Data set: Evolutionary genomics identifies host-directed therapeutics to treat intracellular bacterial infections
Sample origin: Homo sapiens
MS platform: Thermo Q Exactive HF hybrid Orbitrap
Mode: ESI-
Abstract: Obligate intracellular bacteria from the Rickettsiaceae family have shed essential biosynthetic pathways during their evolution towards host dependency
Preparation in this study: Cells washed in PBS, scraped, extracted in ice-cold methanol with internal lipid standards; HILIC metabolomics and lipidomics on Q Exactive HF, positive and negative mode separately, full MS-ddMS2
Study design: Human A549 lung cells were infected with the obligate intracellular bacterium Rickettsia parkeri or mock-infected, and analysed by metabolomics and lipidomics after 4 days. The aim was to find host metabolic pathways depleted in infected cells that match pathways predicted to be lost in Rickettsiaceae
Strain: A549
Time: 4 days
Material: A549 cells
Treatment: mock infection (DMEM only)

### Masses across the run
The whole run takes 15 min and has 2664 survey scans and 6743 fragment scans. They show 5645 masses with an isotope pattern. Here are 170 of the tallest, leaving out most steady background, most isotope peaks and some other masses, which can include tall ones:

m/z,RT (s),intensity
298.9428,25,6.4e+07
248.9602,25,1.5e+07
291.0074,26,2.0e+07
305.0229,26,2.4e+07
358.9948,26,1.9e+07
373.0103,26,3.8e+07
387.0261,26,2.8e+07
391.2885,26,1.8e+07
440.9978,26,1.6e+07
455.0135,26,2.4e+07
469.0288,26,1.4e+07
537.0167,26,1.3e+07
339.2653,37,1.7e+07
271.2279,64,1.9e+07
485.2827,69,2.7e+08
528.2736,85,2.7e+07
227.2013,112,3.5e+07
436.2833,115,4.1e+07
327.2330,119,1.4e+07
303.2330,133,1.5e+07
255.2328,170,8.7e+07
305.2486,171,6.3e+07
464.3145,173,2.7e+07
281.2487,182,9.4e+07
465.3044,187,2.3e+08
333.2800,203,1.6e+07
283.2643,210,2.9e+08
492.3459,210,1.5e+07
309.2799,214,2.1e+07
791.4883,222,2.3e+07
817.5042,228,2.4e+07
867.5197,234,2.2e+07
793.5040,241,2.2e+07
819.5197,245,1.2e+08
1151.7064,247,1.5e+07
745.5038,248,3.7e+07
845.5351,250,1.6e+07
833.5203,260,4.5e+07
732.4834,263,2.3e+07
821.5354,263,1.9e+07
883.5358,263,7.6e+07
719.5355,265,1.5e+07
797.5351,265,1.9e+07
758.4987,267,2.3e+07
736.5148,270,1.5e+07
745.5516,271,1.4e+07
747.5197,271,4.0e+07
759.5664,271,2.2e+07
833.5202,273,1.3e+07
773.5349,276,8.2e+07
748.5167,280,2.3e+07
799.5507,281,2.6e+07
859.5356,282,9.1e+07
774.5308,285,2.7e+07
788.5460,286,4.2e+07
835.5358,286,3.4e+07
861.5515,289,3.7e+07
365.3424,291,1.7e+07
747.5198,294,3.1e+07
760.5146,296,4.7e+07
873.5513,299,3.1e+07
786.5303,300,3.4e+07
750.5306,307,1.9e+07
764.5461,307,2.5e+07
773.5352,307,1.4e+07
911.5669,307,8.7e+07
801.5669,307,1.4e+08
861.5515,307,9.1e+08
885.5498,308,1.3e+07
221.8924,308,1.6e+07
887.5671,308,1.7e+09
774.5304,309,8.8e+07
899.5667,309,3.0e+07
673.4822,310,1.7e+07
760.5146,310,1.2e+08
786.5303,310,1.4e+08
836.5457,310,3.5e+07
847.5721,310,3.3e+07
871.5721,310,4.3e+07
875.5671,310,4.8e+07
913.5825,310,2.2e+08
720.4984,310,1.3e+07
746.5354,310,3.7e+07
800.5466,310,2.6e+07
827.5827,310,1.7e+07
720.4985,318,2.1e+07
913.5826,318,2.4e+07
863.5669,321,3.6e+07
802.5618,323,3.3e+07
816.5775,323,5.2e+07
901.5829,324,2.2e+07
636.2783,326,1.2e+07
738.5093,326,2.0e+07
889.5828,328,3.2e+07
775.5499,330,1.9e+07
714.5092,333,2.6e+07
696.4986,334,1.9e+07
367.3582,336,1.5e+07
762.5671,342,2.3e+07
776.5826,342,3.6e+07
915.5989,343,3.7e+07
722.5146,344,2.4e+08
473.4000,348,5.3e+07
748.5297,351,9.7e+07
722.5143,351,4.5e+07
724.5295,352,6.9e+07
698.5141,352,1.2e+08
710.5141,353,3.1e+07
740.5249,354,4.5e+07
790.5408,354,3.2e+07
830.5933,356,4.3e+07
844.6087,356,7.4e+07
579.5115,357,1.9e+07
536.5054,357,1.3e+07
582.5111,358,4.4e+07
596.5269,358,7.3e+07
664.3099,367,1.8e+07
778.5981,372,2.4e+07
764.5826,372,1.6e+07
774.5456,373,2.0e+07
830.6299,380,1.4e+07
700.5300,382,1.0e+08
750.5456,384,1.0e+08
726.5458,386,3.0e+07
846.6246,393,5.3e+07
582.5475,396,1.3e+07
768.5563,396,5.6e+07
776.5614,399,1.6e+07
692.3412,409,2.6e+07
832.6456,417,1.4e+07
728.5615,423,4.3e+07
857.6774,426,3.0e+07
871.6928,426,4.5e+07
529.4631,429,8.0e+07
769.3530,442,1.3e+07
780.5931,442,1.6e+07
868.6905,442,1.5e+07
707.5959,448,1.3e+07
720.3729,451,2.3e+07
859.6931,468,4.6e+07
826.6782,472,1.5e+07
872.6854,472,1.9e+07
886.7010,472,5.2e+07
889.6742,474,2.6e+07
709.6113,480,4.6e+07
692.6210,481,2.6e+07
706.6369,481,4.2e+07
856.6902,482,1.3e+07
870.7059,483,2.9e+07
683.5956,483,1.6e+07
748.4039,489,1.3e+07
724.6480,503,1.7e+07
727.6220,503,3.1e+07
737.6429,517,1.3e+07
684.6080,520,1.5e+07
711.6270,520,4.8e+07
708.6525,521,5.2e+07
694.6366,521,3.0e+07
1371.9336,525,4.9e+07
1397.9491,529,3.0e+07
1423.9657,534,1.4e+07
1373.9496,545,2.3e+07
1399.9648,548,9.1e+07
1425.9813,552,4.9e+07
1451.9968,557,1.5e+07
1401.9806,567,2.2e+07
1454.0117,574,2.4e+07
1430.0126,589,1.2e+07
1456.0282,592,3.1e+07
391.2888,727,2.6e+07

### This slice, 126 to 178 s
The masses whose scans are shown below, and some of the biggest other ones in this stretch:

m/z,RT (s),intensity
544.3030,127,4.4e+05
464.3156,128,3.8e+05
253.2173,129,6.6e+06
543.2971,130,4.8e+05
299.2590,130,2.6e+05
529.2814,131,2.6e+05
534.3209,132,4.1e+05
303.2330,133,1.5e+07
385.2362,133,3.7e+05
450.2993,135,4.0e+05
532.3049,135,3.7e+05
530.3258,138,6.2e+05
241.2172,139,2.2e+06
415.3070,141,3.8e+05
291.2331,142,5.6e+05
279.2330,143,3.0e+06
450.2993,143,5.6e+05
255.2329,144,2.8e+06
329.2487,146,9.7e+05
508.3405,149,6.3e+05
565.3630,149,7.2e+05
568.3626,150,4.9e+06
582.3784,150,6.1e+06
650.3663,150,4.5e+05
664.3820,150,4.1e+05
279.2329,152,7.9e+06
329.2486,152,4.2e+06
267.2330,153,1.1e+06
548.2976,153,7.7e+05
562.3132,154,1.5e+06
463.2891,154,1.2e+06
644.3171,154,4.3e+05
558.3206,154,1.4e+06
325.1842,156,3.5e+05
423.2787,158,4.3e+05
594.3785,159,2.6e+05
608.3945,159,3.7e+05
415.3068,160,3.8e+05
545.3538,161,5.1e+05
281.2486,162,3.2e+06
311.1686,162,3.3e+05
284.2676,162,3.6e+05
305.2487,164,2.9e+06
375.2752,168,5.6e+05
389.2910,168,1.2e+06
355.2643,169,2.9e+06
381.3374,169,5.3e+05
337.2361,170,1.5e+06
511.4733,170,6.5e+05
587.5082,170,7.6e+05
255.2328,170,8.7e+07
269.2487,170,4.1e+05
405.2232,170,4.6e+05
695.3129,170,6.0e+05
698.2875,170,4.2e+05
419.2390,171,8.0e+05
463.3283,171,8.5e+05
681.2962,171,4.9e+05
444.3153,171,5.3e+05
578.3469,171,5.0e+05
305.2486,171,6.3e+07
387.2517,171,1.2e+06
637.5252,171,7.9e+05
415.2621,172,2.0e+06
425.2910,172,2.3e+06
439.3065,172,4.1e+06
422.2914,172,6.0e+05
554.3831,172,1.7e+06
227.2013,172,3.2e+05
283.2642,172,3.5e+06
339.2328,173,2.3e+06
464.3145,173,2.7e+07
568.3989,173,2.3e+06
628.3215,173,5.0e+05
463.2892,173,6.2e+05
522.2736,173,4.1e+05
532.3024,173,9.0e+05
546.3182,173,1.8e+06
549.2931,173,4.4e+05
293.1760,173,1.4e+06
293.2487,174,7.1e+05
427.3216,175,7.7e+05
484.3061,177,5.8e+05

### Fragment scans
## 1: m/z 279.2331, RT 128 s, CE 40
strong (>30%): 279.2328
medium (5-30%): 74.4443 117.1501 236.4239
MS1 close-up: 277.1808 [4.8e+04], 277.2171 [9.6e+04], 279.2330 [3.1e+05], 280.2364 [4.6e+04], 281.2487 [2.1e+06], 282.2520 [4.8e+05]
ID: Best ion formula, uncertain: C18H31O2-. This scan alone may not settle the call.

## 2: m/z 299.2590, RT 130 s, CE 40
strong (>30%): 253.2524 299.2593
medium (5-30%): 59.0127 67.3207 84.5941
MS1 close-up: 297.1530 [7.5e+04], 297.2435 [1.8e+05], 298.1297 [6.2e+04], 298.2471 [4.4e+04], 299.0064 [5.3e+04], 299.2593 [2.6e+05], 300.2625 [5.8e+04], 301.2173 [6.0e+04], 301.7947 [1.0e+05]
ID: The ion is C18H35O3-.
Fragment ions:
299.2593 precursor
253.2524 C17H33O-

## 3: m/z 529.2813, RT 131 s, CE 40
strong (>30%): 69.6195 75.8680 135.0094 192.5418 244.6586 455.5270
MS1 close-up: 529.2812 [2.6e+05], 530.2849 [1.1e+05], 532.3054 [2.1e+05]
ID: Best ion formula, uncertain: C30H41O8-. This scan alone may not settle the call. Much of the strong signal is not assigned to this ion.

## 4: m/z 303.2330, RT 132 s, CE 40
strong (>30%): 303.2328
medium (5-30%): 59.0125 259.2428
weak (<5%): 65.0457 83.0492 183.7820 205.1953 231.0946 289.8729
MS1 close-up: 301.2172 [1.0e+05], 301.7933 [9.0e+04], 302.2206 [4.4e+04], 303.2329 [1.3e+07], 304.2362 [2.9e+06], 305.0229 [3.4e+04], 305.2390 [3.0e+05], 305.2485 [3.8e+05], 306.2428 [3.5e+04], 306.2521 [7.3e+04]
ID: Best ion formula, uncertain: C20H31O2-. Class: Fatty Acyls. This scan alone may not settle the call.
Fragment ions:
303.2328 precursor
259.2428 C19H31-
205.1953 C15H25-
83.0492 C5H7O-

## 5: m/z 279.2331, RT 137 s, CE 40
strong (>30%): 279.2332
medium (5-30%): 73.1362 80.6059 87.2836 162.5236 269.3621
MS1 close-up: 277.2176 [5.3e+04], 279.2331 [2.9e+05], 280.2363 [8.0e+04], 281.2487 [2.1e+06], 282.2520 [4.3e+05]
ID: The ion is C18H31O2-. This scan alone may not settle the call.

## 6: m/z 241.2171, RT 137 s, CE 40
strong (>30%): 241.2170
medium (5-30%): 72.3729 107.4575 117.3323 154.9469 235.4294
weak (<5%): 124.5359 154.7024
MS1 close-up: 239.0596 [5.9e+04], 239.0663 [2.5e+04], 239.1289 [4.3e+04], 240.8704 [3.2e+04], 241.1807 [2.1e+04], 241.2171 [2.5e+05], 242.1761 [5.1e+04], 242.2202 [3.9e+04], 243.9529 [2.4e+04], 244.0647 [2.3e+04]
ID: Best ion formula, uncertain: C15H29O2-. This scan alone may not settle the call.

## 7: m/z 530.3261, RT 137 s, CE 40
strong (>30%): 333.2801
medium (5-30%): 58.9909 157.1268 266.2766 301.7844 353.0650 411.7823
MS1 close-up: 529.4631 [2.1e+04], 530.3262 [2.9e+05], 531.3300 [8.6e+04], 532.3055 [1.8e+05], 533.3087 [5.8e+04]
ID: A weak lead: LPE 22:3, C27H50NO7P, [M-H]-.
Fragment ions:
333.2801 C22H37O2-

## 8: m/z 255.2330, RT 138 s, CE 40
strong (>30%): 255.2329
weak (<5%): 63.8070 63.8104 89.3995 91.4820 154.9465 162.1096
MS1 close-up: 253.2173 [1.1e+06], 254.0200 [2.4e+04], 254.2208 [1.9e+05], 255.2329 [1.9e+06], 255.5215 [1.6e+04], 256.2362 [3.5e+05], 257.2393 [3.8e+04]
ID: Best ion formula, uncertain: C16H31O2-. This scan alone may not settle the call.

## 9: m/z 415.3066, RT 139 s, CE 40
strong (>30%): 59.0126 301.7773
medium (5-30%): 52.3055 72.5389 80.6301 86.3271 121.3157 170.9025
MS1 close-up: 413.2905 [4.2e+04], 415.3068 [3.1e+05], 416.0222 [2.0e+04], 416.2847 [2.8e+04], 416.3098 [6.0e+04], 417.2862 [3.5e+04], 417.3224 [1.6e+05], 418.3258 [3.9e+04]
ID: Best ion formula, uncertain: C23H43O6-. This scan alone may not settle the call. Much of the strong signal is not assigned to this ion.

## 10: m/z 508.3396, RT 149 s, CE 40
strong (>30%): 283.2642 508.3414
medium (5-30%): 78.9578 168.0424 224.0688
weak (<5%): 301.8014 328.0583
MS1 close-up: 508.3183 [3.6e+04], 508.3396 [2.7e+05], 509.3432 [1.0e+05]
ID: C25H51NO7P-; most likely C25H52NO7P as [M-H]-. No structure assigned. Class: Glycerophospholipids.
Fragment ions:
508.3414 precursor
283.2642 C18H35O2-
224.0688 C7H15NO5P-
168.0424 C4H11NO4P-
Candidates for C25H52NO7P [M-H]-, with the chance of each:
CCCCCCCCCCCCCCCCCC(=O)OCC(O)COP(=O)(O)OCCN(C)C, p=0.47
not listed, p=0.53

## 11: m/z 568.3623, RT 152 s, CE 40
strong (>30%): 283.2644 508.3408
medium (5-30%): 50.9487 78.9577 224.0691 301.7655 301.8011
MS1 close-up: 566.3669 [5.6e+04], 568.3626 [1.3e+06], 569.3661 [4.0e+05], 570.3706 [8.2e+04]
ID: Appears at about the same time as scan 10, and the two masses fit one molecule, C25H52NO7P, as [M-H]- there and [M+CH3COO]- here. Going by this scan only: [M+HCOO]- of LPC 18:0, C26H54NO7P (rule-based lipid annotation).
Fragment ions:
508.3408 C25H51NO7P-
283.2644 C18H35O2-
224.0691 C7H15NO5P-

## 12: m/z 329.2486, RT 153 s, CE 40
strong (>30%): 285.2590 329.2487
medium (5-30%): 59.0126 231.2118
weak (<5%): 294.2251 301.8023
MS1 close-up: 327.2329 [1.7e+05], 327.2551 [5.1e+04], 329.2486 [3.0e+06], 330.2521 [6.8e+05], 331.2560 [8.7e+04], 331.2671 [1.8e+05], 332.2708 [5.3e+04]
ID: C22H33O2-; most likely C22H34O2 as [M-H]-. No structure assigned. Class: Fatty Acyls.
Fragment ions:
329.2487 precursor
285.2590 C21H33-
231.2118 C17H27-

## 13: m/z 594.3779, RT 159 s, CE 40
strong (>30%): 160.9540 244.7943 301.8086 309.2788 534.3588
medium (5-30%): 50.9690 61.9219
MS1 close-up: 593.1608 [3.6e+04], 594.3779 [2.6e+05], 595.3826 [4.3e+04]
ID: Lipid: LPC 20:1 (C28H56NO7P, [M+HCOO]-).
Fragment ions:
309.2788 C20H37O2-

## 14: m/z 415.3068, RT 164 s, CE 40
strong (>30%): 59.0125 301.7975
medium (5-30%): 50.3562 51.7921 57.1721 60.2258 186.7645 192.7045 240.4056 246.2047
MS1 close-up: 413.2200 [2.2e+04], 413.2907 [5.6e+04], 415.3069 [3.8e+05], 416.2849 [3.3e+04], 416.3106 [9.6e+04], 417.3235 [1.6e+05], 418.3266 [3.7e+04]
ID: Best ion formula, uncertain: C23H43O6-. This scan alone may not settle the call. Much of the strong signal is not assigned to this ion.

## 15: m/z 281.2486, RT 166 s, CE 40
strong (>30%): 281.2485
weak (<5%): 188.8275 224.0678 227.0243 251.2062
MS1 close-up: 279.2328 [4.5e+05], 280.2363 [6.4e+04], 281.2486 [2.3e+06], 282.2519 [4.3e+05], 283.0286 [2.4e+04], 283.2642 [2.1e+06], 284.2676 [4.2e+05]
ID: Best ion formula, uncertain: C18H33O2-. This scan alone may not settle the call.

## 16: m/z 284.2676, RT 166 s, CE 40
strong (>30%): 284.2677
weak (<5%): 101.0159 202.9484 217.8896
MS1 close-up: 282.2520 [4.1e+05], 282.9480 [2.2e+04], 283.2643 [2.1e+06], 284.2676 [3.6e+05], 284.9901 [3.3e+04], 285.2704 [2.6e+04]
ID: Best ion formula, uncertain: C18H35O2-. The selected precursor is its M+1 isotope peak.

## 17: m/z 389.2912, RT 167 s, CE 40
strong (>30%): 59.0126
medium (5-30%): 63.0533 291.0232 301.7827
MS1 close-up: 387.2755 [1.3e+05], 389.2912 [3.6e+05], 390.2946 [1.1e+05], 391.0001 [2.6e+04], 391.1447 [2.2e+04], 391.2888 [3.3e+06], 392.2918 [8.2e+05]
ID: Best ion formula, uncertain: C21H41O6-. This scan alone may not settle the call.

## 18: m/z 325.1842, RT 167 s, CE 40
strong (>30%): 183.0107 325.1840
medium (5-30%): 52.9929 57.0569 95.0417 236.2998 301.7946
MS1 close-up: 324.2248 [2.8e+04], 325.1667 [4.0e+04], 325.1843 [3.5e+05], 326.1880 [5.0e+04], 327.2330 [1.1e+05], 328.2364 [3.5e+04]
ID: Best ion formula, uncertain: C18H29O3S-. This scan alone may not settle the call.

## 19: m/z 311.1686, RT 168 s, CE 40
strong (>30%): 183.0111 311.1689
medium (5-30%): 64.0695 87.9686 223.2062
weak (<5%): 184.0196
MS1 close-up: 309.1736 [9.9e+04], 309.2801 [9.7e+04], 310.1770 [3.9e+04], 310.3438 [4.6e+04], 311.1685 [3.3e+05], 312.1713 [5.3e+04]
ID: C17H27O3S-; most likely C17H28O3S as [M-H]-. No structure assigned. Class: Benzene and substituted derivatives. This scan alone may not settle the call.
Fragment ions:
311.1689 precursor
223.2062 C15H27O-
184.0196 C8H8O3S-•
183.0111 C8H7O3S-
Candidates for C17H28O3S [M-H]-, with the chance of each:
4-undecan-3-ylbenzenesulfonic acid, CCCCCCCCC(CC)c1ccc(S(=O)(=O)O)cc1, p=0.10
4-undecan-6-ylbenzenesulfonic acid, CCCCCC(CCCCC)c1ccc(S(=O)(=O)O)cc1, p=0.09
C11-LAS, CCCCCCC(CCCC)c1ccc(S(=O)(=O)O)cc1, p=0.06
4-undecan-2-ylbenzenesulfonic acid, CCCCCCCCCC(C)c1ccc(S(=O)(=O)O)cc1, p=0.05
not listed, p=0.70

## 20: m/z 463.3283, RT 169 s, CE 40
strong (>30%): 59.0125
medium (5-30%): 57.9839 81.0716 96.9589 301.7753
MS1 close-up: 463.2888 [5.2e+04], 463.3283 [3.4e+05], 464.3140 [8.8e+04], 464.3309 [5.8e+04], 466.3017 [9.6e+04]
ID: Best ion formula, uncertain: C24H47O8-. This scan alone may not settle the call.

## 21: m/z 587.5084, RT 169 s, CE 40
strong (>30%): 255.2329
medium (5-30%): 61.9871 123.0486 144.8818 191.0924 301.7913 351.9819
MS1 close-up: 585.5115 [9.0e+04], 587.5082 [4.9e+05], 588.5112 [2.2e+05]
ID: Best ion formula, uncertain: C35H69O6-. The selected precursor is its M+2 isotope peak.

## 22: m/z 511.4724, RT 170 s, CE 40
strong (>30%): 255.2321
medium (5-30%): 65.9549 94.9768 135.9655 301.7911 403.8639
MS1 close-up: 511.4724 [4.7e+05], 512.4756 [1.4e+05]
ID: The ion is C32H63O4-. This scan alone may not settle the call.
Fragment ions:
255.2321 C16H31O2-

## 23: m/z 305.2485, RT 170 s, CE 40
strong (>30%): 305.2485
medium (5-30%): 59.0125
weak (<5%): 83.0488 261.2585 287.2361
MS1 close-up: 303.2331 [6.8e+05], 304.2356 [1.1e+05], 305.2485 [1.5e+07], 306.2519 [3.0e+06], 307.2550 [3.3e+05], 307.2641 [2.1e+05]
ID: Best ion formula, uncertain: C20H33O2-. This scan alone may not settle the call.

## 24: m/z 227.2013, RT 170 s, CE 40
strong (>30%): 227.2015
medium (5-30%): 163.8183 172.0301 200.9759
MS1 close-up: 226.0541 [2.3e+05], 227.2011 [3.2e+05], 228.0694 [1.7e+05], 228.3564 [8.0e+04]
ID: Best ion formula, uncertain: C14H27O2-. May be an in-source fragment.

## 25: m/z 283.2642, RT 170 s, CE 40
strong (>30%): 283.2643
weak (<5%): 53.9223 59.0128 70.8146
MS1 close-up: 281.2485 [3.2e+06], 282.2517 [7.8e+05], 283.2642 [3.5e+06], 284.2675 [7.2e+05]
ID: Best ion formula, uncertain: C18H35O2-. This scan alone may not settle the call.

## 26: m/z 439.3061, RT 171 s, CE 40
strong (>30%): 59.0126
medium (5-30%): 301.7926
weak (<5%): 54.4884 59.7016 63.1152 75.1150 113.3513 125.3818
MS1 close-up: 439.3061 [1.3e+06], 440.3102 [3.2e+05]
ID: Best ion formula, uncertain: C23H44NaO6-. This ion alone may not settle the call.

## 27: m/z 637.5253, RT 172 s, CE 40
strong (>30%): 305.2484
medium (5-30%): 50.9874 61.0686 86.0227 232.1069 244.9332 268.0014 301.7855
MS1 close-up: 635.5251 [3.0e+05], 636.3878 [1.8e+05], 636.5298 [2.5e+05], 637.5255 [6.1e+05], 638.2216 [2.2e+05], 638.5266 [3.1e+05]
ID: Best ion formula, uncertain: C39H71O6-. The selected precursor is its M+2 isotope peak.

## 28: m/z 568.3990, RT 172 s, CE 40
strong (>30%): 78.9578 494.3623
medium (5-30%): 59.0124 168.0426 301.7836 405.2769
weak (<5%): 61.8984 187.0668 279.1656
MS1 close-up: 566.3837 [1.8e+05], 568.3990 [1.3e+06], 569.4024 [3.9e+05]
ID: C28H59NO8P-; most likely C26H56NO6P as [M+CH3COO]-. No structure assigned.

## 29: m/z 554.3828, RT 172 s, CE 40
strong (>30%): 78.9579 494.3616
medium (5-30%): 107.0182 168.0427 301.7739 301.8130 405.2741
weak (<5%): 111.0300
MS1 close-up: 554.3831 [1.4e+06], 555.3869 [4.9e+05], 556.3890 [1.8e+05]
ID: Appears at about the same time as scan 28, and together they fit one molecule, C26H56NO6P, as [M+CH3COO]- there and [M+HCOO]- here. A weak lead: LPC O-18:0, C26H56NO6P, [M+HCOO]-.
Fragment ions:
494.3616 C25H53NO6P-
168.0427 C4H11NO4P-
111.0300 C2H7O5-

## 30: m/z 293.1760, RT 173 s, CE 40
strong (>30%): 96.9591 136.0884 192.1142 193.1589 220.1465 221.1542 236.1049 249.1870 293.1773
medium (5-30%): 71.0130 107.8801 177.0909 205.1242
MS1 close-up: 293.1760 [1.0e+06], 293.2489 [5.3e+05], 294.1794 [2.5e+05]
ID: Tentative formulas, best first: C17H25O4-, score 0.81. Assuming C17H25O4-: assigned product ions: 221.1542 C14H21O2-, 193.1589 C13H21O-, 177.0909 C11H13O2-, 71.0130 C3H3O2-. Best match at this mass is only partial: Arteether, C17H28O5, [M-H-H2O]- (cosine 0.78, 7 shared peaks).

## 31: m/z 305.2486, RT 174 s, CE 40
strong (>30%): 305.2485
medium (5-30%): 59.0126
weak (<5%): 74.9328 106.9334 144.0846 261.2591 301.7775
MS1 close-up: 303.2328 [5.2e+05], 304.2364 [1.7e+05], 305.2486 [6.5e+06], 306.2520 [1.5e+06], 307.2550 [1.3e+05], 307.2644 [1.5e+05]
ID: The ion is C20H33O2-. This scan alone may not settle the call.

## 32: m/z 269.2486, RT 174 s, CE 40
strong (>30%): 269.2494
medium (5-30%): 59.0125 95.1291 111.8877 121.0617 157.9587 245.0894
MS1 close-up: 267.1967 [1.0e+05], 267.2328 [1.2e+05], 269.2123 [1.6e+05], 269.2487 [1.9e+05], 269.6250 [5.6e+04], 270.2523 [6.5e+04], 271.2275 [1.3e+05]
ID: Best ion formula, uncertain: C17H33O2-. This scan alone may not settle the call. The spectrum may be mixed.

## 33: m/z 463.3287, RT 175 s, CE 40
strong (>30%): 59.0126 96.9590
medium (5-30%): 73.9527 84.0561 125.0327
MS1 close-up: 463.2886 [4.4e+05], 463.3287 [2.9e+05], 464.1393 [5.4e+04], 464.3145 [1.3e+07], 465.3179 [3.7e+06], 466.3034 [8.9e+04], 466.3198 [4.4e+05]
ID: Best ion formula, uncertain: C24H47O8-. This scan alone may not settle the call. Much of the strong signal is not assigned to this ion. The spectrum may be mixed.

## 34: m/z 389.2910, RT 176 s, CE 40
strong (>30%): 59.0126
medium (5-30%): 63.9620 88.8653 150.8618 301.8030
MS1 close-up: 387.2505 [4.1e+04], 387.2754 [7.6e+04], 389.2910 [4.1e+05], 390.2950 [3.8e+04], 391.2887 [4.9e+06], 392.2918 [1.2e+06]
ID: Best ion formula, uncertain: C21H41O6-. This scan alone may not settle the call.

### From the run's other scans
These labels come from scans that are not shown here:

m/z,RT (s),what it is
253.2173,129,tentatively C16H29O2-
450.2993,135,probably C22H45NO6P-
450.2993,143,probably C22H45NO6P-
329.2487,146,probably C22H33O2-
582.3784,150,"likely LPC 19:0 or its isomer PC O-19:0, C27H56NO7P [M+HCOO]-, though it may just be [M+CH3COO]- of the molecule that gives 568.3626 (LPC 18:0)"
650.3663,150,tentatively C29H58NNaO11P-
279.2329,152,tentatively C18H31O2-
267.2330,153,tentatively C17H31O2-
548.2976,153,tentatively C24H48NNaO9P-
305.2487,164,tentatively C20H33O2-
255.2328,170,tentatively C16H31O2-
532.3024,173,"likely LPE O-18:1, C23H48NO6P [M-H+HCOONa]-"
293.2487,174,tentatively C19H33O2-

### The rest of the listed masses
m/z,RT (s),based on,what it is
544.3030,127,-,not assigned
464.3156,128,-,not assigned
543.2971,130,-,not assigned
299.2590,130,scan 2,C18H35O3-
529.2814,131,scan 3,tentatively C30H41O8- (the spectrum may be mixed)
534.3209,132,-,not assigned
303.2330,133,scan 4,tentatively C20H31O2-
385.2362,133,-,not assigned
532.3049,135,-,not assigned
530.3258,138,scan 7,"tentatively LPE 22:3, C27H50NO7P [M-H]-"
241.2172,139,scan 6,tentatively C15H29O2-
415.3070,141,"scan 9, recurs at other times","tentatively C23H43O6- (the spectrum may be mixed) (perhaps background, or a peak's tail)"
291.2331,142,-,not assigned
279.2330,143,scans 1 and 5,tentatively C18H31O2-
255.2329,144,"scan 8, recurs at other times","tentatively C16H31O2- (perhaps background, or a peak's tail)"
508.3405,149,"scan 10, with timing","C25H51NO7P-, probably an in-source fragment of the molecule that gives 568.3626 (LPC 18:0)"
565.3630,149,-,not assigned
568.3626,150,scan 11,"LPC 18:0, C26H54NO7P [M+HCOO]-"
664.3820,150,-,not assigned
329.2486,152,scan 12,probably C22H34O2 [M-H]-
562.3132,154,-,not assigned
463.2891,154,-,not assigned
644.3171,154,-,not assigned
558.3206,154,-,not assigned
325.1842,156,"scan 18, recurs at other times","tentatively C18H29O3S- (perhaps background, or a peak's tail)"
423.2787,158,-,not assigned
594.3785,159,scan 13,"LPC 20:1, C28H56NO7P [M+HCOO]-"
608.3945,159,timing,probably [M+CH3COO]- of the molecule that gives 594.3785 (LPC 20:1)
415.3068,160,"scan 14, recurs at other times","tentatively C23H43O6- (the spectrum may be mixed) (perhaps background, or a peak's tail)"
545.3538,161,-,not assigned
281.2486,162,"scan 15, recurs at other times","tentatively C18H33O2- (perhaps background, or a peak's tail)"
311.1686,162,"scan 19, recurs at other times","probably C17H28O3S [M-H]- (perhaps background, or a peak's tail)"
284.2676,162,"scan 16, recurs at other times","perhaps an isotope peak of C18H35O2- (perhaps background, or a peak's tail)"
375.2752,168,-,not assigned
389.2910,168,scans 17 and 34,tentatively C21H41O6-
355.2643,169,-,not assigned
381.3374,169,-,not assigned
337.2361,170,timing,probably [M-H+CH3COONa]- of the molecule that gives 255.2328 (tentatively C16H32O2)
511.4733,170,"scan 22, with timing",probably [2M-H]- of the molecule that gives 255.2328 (tentatively C16H32O2)
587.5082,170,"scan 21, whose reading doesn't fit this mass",not assigned
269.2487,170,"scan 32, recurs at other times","tentatively C17H33O2- (the spectrum may be mixed) (perhaps background, or a peak's tail)"
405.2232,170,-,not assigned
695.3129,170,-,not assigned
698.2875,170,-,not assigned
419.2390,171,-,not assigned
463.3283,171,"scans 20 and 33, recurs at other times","tentatively C24H47O8- (perhaps background, or a peak's tail)"
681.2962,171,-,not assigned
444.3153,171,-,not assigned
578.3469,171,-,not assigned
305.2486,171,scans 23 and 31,tentatively C20H33O2-
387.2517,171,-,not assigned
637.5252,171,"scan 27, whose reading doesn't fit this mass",not assigned
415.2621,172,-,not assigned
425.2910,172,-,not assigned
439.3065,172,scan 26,tentatively C23H44NaO6-
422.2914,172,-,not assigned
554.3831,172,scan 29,"tentatively LPC O-18:0, C26H56NO6P [M+HCOO]-"
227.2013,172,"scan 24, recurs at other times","tentatively C14H27O2- (perhaps background, or a peak's tail)"
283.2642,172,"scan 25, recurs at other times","tentatively C18H35O2- (perhaps background, or a peak's tail)"
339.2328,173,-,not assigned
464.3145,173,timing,probably [M-H]- of the molecule that gives 532.3024 (likely LPE O-18:1)
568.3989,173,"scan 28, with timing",probably [M+CH3COO]- of the molecule that gives 554.3831 (tentatively LPC O-18:0)
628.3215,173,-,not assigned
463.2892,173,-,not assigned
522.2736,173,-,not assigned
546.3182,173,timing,probably [M-H+CH3COONa]- of the molecule that gives 532.3024 (likely LPE O-18:1)
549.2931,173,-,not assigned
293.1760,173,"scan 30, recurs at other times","not assigned (perhaps background, or a peak's tail)"
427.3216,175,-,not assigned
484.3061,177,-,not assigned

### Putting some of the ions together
- At 150 s, 2 masses probably come from one molecule, LPC 18:0 (C26H54NO7P): 568.3626 [M+HCOO]- and 508.3405 fragment.
- At 159 s, 2 masses probably come from one molecule, LPC 20:1 (C28H56NO7P): 594.3785 [M+HCOO]- and 608.3945 [M+CH3COO]-.
- At 170 s, 3 masses probably come from one molecule, C16H32O2: 255.2328 [M-H]-, 337.2361 [M-H+CH3COONa]- and 511.4733 [2M-H]-.
- At 172 s, 2 masses probably come from one molecule, tentatively LPC O-18:0 (C26H56NO6P): 554.3831 [M+HCOO]- and 568.3989 [M+CH3COO]-.
- At 173 s, 3 masses probably come from one molecule, likely LPE O-18:1 (C23H48NO6P): 532.3024 [M-H+HCOONa]-, 464.3145 [M-H]- and 546.3182 [M-H+CH3COONa]-.